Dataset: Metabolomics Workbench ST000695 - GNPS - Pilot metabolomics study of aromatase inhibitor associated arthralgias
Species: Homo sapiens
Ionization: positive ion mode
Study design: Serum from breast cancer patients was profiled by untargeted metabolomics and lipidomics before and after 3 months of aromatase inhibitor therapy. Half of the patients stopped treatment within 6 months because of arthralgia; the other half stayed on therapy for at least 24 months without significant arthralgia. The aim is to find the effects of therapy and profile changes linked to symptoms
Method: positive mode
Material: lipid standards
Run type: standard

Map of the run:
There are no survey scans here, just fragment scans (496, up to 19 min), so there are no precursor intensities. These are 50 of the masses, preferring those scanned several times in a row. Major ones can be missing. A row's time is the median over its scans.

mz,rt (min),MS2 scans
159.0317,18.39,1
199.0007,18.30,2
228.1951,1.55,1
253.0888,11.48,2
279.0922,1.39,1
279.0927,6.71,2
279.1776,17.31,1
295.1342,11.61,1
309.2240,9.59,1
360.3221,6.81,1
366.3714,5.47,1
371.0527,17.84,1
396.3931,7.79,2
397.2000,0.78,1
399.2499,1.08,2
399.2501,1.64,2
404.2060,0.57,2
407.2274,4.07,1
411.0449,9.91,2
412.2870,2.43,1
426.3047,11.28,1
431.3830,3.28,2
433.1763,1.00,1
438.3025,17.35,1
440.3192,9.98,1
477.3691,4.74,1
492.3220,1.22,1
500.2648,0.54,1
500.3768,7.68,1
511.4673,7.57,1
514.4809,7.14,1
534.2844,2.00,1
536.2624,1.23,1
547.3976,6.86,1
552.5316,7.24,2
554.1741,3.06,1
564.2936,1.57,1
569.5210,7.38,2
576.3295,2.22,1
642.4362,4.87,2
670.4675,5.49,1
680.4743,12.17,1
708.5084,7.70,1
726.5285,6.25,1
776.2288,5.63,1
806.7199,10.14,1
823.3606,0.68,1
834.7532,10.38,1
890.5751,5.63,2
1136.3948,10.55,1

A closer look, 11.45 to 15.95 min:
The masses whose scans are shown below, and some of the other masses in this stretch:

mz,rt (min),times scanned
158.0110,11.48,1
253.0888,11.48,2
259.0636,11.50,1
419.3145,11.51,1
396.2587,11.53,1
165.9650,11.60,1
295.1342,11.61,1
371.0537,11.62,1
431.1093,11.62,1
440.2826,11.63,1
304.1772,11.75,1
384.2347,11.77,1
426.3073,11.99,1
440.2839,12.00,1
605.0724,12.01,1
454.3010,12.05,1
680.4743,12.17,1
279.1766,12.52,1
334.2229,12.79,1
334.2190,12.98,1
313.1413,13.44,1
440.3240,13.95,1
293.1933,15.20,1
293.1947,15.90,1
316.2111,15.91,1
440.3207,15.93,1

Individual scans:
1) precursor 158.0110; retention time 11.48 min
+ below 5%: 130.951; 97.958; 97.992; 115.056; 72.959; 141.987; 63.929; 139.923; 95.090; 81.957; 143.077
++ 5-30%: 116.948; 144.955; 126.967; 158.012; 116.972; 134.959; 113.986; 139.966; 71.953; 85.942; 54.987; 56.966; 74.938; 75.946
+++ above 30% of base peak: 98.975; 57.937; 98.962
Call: Reads as inorganic or metal-containing ion.

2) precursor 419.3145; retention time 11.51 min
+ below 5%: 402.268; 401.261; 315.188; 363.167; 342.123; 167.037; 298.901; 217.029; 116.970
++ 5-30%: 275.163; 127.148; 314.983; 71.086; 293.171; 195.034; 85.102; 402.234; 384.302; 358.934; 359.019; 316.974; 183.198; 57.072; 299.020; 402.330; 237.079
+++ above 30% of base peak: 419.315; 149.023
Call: The ion is C26H43O4+. Likely class: Benzene and substituted derivatives. This scan alone may not settle the call.
Fragment ions: 71.086 = C5H11+; 85.102 = C6H13+; 127.148 = C9H19+; 149.023 = C8H5O3+; 275.163 = C17H23O3+ (loss of C9H20O); 419.315 = C26H43O4+ (precursor)
Structure candidates for C26H42O4 [M+H]+, most likely first: Diisononyl phthalate, CC(C)CCCCCCOC(=O)c1ccccc1C(=O)OCCCCCCC(C)C (25%); bis(4,5-dimethylheptyl) benzene-1,2-dicarboxylate, CCC(C)C(C)CCCOC(=O)c1ccccc1C(=O)OCCCC(C)C(C)CC (5%); bis(4,6-dimethylheptyl) benzene-1,2-dicarboxylate, CC(C)CC(C)CCCOC(=O)c1ccccc1C(=O)OCCCC(C)CC(C)C (4%); CCCCC(C)CCCOC(=O)c1ccccc1C(=O)OCCCCCCC(C)C (4%); bis(4,5,5-trimethylhexyl) benzene-1,2-dicarboxylate, CC(CCCOC(=O)c1ccccc1C(=O)OCCCC(C)C(C)(C)C)C(C)(C)C (3%); other (59%)

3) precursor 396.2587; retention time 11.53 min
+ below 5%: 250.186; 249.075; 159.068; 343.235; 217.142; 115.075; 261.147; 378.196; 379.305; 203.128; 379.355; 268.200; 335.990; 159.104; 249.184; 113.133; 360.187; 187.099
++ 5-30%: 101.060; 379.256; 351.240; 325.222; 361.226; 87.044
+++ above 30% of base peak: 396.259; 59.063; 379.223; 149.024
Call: Neutral losses: CH3NO to 351.240. By mass alone: 87.044 C4H7O2+.

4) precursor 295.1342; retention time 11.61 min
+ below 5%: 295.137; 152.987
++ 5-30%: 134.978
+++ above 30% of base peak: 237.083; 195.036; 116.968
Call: Ion formula probably C19H19O3+. This ion alone may not settle the call. Much of the strong signal is not assigned to this ion.

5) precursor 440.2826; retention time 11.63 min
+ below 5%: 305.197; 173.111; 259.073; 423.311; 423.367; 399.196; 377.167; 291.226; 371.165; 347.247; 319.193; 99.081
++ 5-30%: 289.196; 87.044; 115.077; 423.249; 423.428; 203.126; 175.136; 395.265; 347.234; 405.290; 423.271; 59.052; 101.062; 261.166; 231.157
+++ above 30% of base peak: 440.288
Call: Neutral losses: CH3NO to 395.265. By mass alone: 87.044 C4H7O2+.

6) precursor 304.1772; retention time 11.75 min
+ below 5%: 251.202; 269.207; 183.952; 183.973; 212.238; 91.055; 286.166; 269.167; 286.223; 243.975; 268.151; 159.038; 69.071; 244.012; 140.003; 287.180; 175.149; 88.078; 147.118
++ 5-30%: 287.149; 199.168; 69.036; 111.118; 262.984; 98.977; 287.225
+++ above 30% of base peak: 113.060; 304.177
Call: Tentatively C=C(C)C(=O)OCCOCCOCCOC(=O)C(=C)C (C14H22O6, [M+NH4]+). This scan alone may not settle the call.
Fragment ions: 111.118 = C8H15+ (loss of C6H11NO6); 113.060 = C6H9O2+ (loss of C8H17NO4); 199.168 = C12H23O2+ (loss of C2H3NO4); 287.149 = C14H23O6+ (loss of NH3); 304.177 = C14H26NO6+ (precursor)
Structure candidates for C14H22O6 [M+NH4]+, most likely first: C=C(C)C(=O)OCCOCCOCCOC(=O)C(=C)C (60%); other (40%)

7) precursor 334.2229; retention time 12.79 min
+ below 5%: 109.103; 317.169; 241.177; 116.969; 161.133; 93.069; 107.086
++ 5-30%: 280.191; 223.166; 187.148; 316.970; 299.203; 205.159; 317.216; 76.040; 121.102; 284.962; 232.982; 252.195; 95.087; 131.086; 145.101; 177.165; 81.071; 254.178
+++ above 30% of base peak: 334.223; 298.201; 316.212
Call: Ion formula probably C16H32NO6+. The call may need more than this one scan.
Fragment ions: 81.071 = C6H9+; 93.069 = C7H9+; 95.087 = C7H11+; 107.086 = C8H11+; 121.102 = C9H13+; 131.086 = C10H11+; 145.101 = C11H13+; 161.133 = C12H17+; 177.165 = C13H21+; 187.148 = C14H19+; 205.159 = C14H21O+; 252.195 = C15H26NO2+; 280.191 = C16H26NO3+ (loss of 3 H2O); 298.201 = C16H28NO4+ (loss of 2 H2O); 316.212 = C16H30NO5+ (loss of H2O); 334.223 = C16H32NO6+ (precursor)

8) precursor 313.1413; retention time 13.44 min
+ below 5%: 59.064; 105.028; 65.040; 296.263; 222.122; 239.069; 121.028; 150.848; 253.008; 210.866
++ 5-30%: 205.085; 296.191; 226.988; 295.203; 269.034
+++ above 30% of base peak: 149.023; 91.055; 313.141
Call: Likely Benzyl butyl phthalate, CCCCOC(=O)c1ccccc1C(=O)OCc1ccccc1 or a close isomer (C19H20O4, [M+H]+). Likely class: Benzene and substituted derivatives.
Fragment ions: 91.055 = C7H7+; 149.023 = C8H5O3+ (loss of C11H16O); 205.085 = C12H13O3+ (loss of C7H8O); 313.141 = C19H21O4+ (precursor)
Structure candidates for C19H20O4 [M+H]+, most likely first: Benzyl butyl phthalate, CCCCOC(=O)c1ccccc1C(=O)OCc1ccccc1 (44%); other (56%)

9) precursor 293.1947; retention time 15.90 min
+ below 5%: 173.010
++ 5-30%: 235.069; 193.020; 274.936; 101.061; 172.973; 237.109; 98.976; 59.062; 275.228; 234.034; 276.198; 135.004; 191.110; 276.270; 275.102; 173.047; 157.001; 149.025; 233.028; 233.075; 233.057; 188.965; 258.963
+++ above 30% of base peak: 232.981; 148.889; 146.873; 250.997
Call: Ion formula probably C14H29O6+. The call may need more than this one scan. Much of the strong signal is not assigned to this ion.

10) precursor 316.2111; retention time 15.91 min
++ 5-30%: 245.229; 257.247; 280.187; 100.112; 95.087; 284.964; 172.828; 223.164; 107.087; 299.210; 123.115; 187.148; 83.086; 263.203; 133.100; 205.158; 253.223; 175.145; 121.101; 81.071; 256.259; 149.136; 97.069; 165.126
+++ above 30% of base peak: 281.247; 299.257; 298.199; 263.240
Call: Ion formula probably C16H30NO5+.

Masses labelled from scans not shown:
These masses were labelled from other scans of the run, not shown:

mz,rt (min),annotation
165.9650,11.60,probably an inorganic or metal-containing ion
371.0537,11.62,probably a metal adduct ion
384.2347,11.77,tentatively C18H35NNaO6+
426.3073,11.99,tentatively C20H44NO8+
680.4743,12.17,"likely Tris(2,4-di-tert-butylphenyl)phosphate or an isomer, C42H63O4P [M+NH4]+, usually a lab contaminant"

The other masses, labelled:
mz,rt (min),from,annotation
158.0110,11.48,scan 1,probably an inorganic or metal-containing ion
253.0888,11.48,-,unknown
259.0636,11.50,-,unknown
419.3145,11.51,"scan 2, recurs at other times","probably C26H43O4+ (perhaps background, or a peak's tail)"
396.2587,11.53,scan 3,unknown
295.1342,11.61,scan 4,tentatively C19H19O3+ (the spectrum may be mixed)
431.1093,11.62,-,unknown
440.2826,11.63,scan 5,unknown
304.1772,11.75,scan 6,"tentatively C=C(C)C(=O)OCCOCCOCCOC(=O)C(=C)C, C14H22O6 [M+NH4]+, usually a lab contaminant"
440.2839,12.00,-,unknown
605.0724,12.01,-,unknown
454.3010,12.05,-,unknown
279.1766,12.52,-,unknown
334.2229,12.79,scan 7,tentatively C16H32NO6+
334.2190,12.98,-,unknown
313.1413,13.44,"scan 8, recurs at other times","likely Benzyl butyl phthalate or an isomer, C19H20O4 [M+H]+, usually a lab contaminant (perhaps background, or a peak's tail)"
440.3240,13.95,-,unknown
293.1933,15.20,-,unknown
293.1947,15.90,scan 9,tentatively C14H29O6+ (the spectrum may be mixed)
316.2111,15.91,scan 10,tentatively C16H30NO5+
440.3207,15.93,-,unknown